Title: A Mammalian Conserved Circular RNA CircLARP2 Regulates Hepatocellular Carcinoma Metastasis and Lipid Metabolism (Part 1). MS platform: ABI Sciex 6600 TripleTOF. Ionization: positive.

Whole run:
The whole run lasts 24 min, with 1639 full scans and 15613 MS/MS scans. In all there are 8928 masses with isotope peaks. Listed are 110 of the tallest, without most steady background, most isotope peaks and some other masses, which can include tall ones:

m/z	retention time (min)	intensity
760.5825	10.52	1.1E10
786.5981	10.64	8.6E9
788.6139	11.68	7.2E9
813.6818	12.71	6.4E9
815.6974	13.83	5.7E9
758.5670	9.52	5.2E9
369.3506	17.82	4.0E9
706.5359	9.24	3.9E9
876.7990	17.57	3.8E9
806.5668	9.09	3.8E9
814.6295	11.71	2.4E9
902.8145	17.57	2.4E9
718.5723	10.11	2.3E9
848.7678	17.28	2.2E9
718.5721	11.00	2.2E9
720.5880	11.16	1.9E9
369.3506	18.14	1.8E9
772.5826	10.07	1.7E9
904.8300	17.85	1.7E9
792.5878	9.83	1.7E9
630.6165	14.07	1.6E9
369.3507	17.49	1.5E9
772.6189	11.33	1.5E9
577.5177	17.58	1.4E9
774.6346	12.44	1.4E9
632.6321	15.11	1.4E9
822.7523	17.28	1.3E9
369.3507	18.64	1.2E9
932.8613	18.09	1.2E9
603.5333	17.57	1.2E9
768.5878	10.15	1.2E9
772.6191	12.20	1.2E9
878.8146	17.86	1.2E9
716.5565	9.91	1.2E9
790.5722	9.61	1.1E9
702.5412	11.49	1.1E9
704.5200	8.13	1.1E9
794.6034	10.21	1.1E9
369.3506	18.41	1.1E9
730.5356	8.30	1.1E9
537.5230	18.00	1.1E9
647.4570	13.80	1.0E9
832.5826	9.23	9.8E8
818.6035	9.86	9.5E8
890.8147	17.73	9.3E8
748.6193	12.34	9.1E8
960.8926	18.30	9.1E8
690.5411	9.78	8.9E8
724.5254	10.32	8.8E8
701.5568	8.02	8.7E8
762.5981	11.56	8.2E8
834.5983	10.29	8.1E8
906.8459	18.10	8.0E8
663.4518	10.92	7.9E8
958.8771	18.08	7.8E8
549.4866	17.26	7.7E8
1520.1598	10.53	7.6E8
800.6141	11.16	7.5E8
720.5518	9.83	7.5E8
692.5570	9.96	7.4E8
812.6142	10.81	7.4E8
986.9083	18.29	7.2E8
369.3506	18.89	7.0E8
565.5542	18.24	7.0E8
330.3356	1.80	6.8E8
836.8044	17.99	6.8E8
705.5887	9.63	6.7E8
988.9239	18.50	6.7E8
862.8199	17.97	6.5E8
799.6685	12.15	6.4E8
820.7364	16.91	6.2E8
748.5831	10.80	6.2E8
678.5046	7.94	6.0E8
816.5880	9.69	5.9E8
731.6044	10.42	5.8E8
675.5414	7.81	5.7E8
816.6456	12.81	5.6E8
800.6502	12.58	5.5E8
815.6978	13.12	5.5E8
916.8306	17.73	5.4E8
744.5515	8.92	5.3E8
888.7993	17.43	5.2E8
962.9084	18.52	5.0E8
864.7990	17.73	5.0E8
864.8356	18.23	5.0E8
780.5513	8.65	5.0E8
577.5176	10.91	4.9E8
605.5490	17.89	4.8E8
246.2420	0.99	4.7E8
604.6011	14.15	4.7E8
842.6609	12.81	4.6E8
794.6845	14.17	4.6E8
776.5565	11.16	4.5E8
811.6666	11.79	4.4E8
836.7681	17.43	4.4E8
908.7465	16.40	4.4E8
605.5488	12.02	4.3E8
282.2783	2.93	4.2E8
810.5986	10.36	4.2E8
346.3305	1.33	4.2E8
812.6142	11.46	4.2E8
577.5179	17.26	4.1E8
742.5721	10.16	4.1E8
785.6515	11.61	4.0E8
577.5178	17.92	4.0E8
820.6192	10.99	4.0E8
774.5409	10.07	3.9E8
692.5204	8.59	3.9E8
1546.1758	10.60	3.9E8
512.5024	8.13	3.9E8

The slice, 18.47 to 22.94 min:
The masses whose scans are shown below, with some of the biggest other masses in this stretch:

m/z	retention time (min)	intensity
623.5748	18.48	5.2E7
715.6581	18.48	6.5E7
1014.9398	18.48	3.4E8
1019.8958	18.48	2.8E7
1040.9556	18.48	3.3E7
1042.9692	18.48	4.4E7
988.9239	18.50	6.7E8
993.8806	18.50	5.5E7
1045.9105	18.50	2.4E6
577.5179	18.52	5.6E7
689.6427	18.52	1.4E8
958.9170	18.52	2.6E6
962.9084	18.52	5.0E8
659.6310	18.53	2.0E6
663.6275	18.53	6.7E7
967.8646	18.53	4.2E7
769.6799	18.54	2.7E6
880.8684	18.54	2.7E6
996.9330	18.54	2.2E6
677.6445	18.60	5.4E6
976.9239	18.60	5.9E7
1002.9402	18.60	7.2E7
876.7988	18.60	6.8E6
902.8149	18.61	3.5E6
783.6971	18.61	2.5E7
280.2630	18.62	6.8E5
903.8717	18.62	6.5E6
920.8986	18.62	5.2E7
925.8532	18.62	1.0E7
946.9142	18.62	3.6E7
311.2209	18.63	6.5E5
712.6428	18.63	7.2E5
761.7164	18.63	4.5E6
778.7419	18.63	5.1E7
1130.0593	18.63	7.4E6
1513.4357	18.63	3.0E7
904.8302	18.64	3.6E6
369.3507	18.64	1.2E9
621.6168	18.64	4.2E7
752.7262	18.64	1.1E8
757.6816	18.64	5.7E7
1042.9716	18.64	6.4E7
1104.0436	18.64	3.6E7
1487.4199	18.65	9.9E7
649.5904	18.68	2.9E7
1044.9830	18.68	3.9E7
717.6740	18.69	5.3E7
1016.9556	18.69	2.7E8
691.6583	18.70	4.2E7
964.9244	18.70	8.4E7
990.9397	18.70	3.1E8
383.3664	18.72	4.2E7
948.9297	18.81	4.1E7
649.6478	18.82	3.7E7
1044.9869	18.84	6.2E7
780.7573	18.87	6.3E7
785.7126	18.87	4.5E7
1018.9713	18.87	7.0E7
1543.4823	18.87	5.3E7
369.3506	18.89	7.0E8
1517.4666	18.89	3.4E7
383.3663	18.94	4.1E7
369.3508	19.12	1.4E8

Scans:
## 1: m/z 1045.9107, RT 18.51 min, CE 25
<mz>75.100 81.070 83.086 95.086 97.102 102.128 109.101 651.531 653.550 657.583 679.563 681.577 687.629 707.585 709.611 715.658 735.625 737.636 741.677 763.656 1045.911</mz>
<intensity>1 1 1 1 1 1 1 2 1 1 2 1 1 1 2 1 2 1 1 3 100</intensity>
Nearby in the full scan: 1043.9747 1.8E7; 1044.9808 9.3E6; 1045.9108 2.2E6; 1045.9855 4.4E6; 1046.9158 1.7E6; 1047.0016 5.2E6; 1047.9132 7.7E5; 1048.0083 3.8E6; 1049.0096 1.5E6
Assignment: Ion formula probably C67H122NaO6+. The spectrum may be mixed.
Fragment ions:
81.070 C6H9+
83.086 C6H11+
95.086 C7H11+
97.102 C7H13+
109.101 C8H13+
651.531 C41H72NaO4+
657.583 C43H77O4+
679.563 C43H76NaO4+
687.629 C45H83O4+
735.625 C47H84NaO4+
741.677 C49H89O4+
763.656 C49H88NaO4+
1045.911 C67H122NaO6+ precursor

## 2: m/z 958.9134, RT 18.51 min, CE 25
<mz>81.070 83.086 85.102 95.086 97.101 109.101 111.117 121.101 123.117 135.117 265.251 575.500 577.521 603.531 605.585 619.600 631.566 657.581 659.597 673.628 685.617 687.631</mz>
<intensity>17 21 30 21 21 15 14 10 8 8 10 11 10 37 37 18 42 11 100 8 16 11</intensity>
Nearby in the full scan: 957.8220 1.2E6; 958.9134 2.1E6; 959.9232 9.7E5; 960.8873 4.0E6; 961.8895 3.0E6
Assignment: Ion formula probably C62H120NO5+. This ion alone may not settle the call.
Fragment ions:
81.070 C6H9+
83.086 C6H11+
85.102 C6H13+
95.086 C7H11+
97.101 C7H13+
109.101 C8H13+
111.117 C8H15+
121.101 C9H13+
123.117 C9H15+
135.117 C10H15+
577.521 C37H69O4+
605.585 C40H77O3+
631.566 C41H75O4+
659.597 C43H79O4+
687.631 C45H83O4+

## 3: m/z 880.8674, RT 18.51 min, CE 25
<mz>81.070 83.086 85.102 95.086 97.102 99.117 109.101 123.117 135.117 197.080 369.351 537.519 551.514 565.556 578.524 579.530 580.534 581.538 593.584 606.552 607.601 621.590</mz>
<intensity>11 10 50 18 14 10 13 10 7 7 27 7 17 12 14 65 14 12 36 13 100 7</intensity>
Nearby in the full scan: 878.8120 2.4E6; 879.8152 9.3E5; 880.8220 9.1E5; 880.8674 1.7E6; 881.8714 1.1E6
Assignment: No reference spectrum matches. No confident formula. By mass alone: 135.117 C10H15+, 123.117 C9H15+, 109.101 C8H13+, 99.117 C7H15+, 97.102 C7H13+, 95.086 C7H11+, 85.102 C6H13+, 83.086 C6H11+, 81.070 C6H9+.

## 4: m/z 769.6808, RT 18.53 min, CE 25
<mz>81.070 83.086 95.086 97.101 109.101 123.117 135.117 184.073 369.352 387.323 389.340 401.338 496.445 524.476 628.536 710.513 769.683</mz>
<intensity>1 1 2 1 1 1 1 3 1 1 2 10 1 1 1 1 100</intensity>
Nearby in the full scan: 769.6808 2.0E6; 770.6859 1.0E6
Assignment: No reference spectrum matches. No confident formula. By mass alone: 135.117 C10H15+, 123.117 C9H15+, 109.101 C8H13+, 97.101 C7H13+, 95.086 C7H11+, 83.086 C6H11+, 81.070 C6H9+.

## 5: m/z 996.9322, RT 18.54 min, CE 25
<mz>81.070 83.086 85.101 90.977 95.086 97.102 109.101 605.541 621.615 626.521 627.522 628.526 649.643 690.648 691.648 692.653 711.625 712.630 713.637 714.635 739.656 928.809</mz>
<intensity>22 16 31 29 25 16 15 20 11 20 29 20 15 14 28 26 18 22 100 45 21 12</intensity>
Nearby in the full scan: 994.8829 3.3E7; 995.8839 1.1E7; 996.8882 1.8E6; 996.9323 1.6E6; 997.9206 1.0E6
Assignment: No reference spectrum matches. No confident formula. By mass alone: 109.101 C8H13+, 97.102 C7H13+, 95.086 C7H11+, 85.101 C6H13+, 83.086 C6H11+, 81.070 C6H9+. The spectrum may be mixed.

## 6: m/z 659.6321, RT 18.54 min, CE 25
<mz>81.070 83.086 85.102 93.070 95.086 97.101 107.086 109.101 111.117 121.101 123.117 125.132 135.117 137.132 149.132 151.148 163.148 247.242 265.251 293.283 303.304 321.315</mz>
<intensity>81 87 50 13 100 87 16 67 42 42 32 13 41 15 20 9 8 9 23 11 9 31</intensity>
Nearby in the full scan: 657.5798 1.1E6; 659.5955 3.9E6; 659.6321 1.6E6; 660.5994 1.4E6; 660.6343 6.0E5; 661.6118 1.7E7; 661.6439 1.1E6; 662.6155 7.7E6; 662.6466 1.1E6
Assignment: Tentatively the lipid FA 44:3;O (C44H82O3, [M+H]+). The spectrum may be mixed.
Fragment ions:
81.070 C6H9+
83.086 C6H11+
85.102 C6H13+
93.070 C7H9+
95.086 C7H11+
97.101 C7H13+
107.086 C8H11+
109.101 C8H13+
111.117 C8H15+
121.101 C9H13+
123.117 C9H15+
125.132 C9H17+
135.117 C10H15+
137.132 C10H17+
149.132 C11H17+
151.148 C11H19+
163.148 C12H19+
247.242 C18H31+
293.283 C20H37O+
321.315 C22H41O+

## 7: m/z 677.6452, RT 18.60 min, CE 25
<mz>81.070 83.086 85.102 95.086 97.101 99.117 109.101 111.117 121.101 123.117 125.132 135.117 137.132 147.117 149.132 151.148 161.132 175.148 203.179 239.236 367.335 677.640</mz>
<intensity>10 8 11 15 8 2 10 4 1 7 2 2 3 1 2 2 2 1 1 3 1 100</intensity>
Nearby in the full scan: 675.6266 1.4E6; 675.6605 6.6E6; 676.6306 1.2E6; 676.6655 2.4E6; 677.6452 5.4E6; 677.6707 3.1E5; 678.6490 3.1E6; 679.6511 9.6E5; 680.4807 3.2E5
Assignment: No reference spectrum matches. No confident formula. By mass alone: 161.132 C12H17+, 151.148 C11H19+, 149.132 C11H17+, 147.117 C11H15+, 137.132 C10H17+, 135.117 C10H15+, 125.132 C9H17+, 123.117 C9H15+, 121.101 C9H13+, 111.117 C8H15+, 109.101 C8H13+, 99.117 C7H15+, 97.101 C7H13+, 95.086 C7H11+, 85.102 C6H13+, 83.086 C6H11+, 81.070 C6H9+.

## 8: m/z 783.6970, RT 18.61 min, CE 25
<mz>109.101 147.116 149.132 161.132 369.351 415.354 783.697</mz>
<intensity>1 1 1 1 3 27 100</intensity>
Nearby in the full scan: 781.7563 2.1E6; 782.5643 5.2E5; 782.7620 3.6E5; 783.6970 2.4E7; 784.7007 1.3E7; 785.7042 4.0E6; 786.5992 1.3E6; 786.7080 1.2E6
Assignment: Tentatively the lipid CE 26:2 (C53H92O2, [M+Na]+). This ion alone may not settle the call.
Fragment ions:
369.351 C27H45+
415.354 C26H48NaO2+
783.697 C53H92NaO2+ precursor

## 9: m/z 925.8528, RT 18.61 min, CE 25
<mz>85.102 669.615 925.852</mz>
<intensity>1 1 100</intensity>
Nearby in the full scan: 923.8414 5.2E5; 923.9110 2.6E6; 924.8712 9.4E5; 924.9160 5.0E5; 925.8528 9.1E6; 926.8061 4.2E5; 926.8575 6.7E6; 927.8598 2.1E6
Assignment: Ion formula probably C59H114NaO5+.
Fragment ions:
85.102 C6H13+
669.615 C43H82NaO3+
925.852 C59H114NaO5+ precursor

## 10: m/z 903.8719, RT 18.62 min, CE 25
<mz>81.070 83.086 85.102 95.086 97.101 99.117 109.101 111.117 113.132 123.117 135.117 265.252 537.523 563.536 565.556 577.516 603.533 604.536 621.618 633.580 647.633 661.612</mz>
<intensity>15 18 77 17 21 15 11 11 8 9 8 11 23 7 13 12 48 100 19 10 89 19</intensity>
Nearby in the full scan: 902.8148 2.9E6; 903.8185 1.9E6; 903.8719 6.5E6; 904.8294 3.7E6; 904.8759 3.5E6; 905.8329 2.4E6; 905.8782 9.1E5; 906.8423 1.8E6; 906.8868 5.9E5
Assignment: Appears at about the same time as scan 9, and together they fit one molecule, C59H114O5, as [M+Na]+ there and [M+H]+ here. That would make the ion C59H115O5+.
Fragment ions:
81.070 C6H9+
83.086 C6H11+
85.102 C6H13+
95.086 C7H11+
97.101 C7H13+
99.117 C7H15+
109.101 C8H13+
111.117 C8H15+
113.132 C8H17+
123.117 C9H15+
135.117 C10H15+
265.252 C18H33O+
537.523 C35H69O3+
565.556 C37H73O3+
621.618 C41H81O3+
633.580 C41H77O4+
647.633 C43H83O3+
661.612 C43H81O4+

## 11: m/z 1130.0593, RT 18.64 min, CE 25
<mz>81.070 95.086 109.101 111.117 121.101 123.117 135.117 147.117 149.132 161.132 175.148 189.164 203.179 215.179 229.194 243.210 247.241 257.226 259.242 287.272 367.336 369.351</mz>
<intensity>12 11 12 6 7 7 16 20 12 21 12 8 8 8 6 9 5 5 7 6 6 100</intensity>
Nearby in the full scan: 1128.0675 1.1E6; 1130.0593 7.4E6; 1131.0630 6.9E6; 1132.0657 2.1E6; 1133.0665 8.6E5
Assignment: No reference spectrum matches. No confident formula. By mass alone: 161.132 C12H17+, 149.132 C11H17+, 147.117 C11H15+, 135.117 C10H15+, 123.117 C9H15+, 121.101 C9H13+, 111.117 C8H15+, 109.101 C8H13+, 95.086 C7H11+, 81.070 C6H9+.

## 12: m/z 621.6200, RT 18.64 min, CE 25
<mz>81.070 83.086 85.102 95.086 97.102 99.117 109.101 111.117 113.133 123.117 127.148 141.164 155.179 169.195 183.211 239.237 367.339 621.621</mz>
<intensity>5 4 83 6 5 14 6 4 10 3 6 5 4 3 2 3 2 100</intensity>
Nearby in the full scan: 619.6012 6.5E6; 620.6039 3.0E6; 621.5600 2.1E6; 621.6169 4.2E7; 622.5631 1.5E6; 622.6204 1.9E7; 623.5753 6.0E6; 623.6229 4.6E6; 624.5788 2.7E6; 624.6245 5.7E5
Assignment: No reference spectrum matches. No confident formula. By mass alone: 141.164 C10H21+, 127.148 C9H19+, 113.133 C8H17+, 109.101 C8H13+, 99.117 C7H15+, 95.086 C7H11+, 85.102 C6H13+, 81.070 C6H9+.

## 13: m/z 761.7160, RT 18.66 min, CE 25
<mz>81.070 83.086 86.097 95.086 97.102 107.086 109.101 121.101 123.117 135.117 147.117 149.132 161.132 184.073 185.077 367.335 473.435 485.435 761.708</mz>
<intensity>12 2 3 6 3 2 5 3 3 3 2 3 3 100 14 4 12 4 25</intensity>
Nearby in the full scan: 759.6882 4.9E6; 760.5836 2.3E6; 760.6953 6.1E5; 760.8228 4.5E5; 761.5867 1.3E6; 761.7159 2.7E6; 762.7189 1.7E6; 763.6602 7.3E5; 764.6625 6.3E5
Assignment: Comes out with scan 8, and the two masses fit one molecule, C53H92O2, as [M+Na]+ there and [M+H]+ here. From this scan alone: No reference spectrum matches. No confident formula. By mass alone: 95.086 C7H11+, 81.070 C6H9+.

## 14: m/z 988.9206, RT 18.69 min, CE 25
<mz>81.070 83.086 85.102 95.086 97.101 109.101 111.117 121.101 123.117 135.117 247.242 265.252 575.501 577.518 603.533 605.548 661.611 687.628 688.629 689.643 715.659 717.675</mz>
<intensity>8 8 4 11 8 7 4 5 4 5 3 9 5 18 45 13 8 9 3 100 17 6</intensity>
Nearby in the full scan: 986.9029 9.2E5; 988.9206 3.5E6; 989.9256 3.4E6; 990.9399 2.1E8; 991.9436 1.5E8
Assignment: Ion formula probably C63H122NO6+.
Fragment ions:
81.070 C6H9+
83.086 C6H11+
95.086 C7H11+
97.101 C7H13+
109.101 C8H13+
111.117 C8H15+
121.101 C9H13+
135.117 C10H15+
265.252 C18H33O+
577.518 C37H69O4+
603.533 C39H71O4+
687.628 C45H83O4+
689.643 C45H85O4+
715.659 C47H87O4+
717.675 C47H89O4+

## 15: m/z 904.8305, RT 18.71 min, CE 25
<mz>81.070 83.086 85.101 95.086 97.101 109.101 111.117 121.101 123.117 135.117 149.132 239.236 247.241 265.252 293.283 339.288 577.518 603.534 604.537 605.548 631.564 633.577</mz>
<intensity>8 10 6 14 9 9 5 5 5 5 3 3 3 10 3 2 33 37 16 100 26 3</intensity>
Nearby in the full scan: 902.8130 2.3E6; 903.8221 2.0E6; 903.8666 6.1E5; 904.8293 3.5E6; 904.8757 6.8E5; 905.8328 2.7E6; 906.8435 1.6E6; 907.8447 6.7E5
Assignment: Level 3: TG 54:2 | C57H106O6 | [M+NH4]+.
Fragment ions:
81.070 C6H9+
83.086 C6H11+
85.101 C6H13+
95.086 C7H11+
97.101 C7H13+
109.101 C8H13+
111.117 C8H15+
121.101 C9H13+
123.117 C9H15+
135.117 C10H15+
577.518 C37H69O4+
603.534 C39H71O4+

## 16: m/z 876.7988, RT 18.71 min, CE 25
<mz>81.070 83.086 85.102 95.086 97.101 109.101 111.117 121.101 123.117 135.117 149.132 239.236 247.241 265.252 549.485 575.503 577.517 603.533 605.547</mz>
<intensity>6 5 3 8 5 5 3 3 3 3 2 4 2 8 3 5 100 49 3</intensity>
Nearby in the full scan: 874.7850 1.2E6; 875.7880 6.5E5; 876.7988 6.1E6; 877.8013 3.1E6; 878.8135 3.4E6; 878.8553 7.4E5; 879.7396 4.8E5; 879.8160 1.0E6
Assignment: triacylglycerol; TG 52:2; C55H102O6; [M+NH4]+.
Fragment ions:
81.070 C6H9+
83.086 C6H11+
95.086 C7H11+
97.101 C7H13+
109.101 C8H13+
265.252 C18H33O+
575.503 C37H67O4+

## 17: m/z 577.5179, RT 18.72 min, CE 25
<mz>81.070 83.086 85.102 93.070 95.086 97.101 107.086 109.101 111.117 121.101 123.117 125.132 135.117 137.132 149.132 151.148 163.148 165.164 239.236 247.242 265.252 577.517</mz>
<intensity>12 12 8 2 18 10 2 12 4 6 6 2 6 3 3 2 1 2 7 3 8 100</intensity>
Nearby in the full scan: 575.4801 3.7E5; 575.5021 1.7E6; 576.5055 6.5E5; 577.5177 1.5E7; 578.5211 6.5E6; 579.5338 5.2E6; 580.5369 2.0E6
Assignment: Composition C37H69O4+; not identified further.
Fragment ions:
81.070 C6H9+
83.086 C6H11+
85.102 C6H13+
93.070 C7H9+
95.086 C7H11+
97.101 C7H13+
107.086 C8H11+
109.101 C8H13+
111.117 C8H15+
121.101 C9H13+
123.117 C9H15+
125.132 C9H17+
135.117 C10H15+
137.132 C10H17+
149.132 C11H17+
151.148 C11H19+
163.148 C12H19+
165.164 C12H21+
239.236 C16H31O+
247.242 C18H31+
265.252 C18H33O+
577.517 C37H69O4+ precursor

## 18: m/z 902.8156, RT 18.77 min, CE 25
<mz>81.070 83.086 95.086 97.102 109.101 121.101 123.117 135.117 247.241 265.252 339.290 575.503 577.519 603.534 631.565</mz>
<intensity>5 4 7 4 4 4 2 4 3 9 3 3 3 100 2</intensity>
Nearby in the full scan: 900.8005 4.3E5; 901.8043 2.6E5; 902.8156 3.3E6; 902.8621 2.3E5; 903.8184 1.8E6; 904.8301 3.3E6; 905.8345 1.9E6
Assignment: triacylglycerol; TG 54:3; C57H104O6; [M+NH4]+.
Fragment ions:
81.070 C6H9+
83.086 C6H11+
95.086 C7H11+
265.252 C18H33O+
603.534 C39H71O4+

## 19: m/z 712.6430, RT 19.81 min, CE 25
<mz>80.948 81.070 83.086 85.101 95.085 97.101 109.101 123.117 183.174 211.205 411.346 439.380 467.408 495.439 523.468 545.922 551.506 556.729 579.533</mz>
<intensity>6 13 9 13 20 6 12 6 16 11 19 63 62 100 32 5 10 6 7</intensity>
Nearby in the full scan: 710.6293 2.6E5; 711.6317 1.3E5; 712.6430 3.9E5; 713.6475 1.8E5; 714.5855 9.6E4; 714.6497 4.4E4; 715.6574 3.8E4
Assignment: [M+NH4]+ of TG 40:0, C43H82O6 (rule-based lipid annotation).
Fragment ions:
81.070 C6H9+
83.086 C6H11+
85.101 C6H13+
95.085 C7H11+
97.101 C7H13+
109.101 C8H13+
123.117 C9H15+
183.174 C12H23O+
211.205 C14H27O+
411.346 C25H47O4+
467.408 C29H55O4+
579.533 C37H71O4+

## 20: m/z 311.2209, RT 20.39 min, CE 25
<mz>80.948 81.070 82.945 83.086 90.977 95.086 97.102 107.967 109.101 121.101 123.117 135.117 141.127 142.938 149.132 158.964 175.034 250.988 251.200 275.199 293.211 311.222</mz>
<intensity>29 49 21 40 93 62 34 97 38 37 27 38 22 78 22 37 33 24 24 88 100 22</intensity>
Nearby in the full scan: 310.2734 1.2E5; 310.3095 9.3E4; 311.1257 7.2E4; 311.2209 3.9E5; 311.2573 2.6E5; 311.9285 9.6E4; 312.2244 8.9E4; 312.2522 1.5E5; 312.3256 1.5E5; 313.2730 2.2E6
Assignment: Composition C18H31O4+; not identified further. This ion alone may not settle the call.
Fragment ions:
81.070 C6H9+
83.086 C6H11+
95.086 C7H11+
97.102 C7H13+
109.101 C8H13+
121.101 C9H13+
123.117 C9H15+
135.117 C10H15+
141.127 C9H17O+
149.132 C11H17+
293.211 C18H29O3+
311.222 C18H31O4+ precursor

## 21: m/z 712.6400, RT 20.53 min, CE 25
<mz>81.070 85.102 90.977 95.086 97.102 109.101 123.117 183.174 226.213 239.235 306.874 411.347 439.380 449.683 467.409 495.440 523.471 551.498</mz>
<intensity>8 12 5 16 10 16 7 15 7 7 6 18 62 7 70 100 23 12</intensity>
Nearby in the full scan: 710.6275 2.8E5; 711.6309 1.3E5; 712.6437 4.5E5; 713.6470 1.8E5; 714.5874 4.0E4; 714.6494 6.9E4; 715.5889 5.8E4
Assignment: Likely formula C43H82O6 ([M+NH4]+, ion C43H86NO6+).
Fragment ions:
81.070 C6H9+
85.102 C6H13+
95.086 C7H11+
97.102 C7H13+
109.101 C8H13+
123.117 C9H15+
183.174 C12H23O+
411.347 C25H47O4+
467.409 C29H55O4+
495.440 C31H59O4+
523.471 C33H63O4+

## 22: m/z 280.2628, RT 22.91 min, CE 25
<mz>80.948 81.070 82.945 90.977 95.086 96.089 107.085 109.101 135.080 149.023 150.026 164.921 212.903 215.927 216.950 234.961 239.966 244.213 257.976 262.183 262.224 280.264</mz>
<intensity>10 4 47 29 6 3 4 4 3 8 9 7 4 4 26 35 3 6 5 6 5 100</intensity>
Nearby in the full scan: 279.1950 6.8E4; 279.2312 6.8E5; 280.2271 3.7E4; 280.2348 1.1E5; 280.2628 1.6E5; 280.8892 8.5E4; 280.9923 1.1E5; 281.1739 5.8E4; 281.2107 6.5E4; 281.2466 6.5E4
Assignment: Ion formula probably C18H34NO+. The call may need more than this one scan.

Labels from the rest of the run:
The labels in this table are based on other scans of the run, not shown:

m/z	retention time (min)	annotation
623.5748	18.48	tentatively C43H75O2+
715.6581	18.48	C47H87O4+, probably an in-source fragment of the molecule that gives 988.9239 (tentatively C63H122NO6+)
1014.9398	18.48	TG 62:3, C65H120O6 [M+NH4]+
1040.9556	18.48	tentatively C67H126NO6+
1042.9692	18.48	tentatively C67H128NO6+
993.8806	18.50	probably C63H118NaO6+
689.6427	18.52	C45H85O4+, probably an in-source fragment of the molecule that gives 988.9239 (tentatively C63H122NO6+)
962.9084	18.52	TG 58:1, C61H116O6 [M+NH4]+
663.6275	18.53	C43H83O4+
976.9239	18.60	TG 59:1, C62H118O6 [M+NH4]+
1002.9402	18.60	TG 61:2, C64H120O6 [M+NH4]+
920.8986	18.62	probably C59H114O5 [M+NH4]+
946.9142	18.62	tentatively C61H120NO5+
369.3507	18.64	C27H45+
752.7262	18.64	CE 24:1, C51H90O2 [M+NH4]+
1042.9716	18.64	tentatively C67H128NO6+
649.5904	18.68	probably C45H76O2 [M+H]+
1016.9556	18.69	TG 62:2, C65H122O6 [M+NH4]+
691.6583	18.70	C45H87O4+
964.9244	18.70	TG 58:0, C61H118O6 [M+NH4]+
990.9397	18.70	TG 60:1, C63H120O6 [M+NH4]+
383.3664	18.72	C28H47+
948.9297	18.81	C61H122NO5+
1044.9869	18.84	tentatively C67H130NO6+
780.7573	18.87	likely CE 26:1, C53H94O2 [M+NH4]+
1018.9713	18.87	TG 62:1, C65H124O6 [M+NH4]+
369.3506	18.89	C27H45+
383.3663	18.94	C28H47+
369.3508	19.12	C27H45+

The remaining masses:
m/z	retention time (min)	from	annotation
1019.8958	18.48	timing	probably [M+Na]+ of the molecule that gives 1014.9398 (TG 62:3)
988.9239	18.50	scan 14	tentatively C63H122NO6+
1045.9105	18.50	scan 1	tentatively C67H122NaO6+ (the spectrum may be mixed)
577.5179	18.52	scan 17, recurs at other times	C37H69O4+ (perhaps background, or a peak's tail)
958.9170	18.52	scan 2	tentatively C62H120NO5+
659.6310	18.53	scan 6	tentatively FA 44:3;O, C44H82O3 [M+H]+ (the spectrum may be mixed)
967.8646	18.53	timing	probably [M+Na]+ of the molecule that gives 962.9084 (TG 58:1)
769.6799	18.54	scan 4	unknown
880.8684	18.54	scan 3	unknown
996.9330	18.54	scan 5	unknown
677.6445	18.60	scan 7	unknown
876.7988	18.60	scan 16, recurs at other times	TG 52:2, C55H102O6 [M+NH4]+ (perhaps background, or a peak's tail)
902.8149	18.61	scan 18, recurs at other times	TG 54:3, C57H104O6 [M+NH4]+ (perhaps background, or a peak's tail)
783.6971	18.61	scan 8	tentatively CE 26:2, C53H92O2 [M+Na]+
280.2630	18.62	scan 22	tentatively C18H34NO+
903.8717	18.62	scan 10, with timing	probably [M+H]+ of the molecule that gives 920.8986 (C59H114O5)
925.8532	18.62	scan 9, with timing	probably [M+Na]+ of the molecule that gives 920.8986 (C59H114O5)
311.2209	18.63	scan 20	probably C18H31O4+
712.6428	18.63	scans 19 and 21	TG 40:0, C43H82O6 [M+NH4]+
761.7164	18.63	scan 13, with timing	probably [M+H]+ of the molecule that gives 783.6971 (tentatively CE 26:2)
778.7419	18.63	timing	probably [M+NH4]+ of the molecule that gives 783.6971 (tentatively CE 26:2)
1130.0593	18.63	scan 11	unknown
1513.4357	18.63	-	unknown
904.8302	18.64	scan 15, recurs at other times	TG 54:2, C57H106O6 [M+NH4]+ (perhaps background, or a peak's tail)
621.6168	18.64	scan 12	unknown
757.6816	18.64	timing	probably [M+Na]+ of the molecule that gives 752.7262 (CE 24:1)
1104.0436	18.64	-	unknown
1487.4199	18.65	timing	probably [2M+NH4]+ of the molecule that gives 752.7262 (CE 24:1)
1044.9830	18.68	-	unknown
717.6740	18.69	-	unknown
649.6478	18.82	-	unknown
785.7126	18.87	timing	probably [M+Na]+ of the molecule that gives 780.7573 (likely CE 26:1)
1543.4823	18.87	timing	probably [2M+NH4]+ of the molecule that gives 780.7573 (likely CE 26:1)
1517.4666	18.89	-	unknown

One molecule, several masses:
- At 18.48 min, 2 masses probably come from one molecule, TG 62:3 (C65H120O6): 1014.9398 [M+NH4]+ and 1019.8958 [M+Na]+.
- At 18.52 min, 2 masses probably come from one molecule, TG 58:1 (C61H116O6): 962.9084 [M+NH4]+ and 967.8646 [M+Na]+.
- At 18.61 min, 3 masses probably come from one molecule, tentatively CE 26:2 (C53H92O2): 783.6971 [M+Na]+, 761.7164 [M+H]+ and 778.7419 [M+NH4]+.
- At 18.62 min, 3 masses probably come from one molecule, C59H114O5: 920.8986 [M+NH4]+, 903.8717 [M+H]+ and 925.8532 [M+Na]+.
- At 18.64 min, 3 masses probably come from one molecule, CE 24:1 (C51H90O2): 752.7262 [M+NH4]+, 757.6816 [M+Na]+ and 1487.4199 [2M+NH4]+.
- At 18.87 min, 3 masses probably come from one molecule, likely CE 26:1 (C53H94O2): 780.7573 [M+NH4]+, 785.7126 [M+Na]+ and 1543.4823 [2M+NH4]+.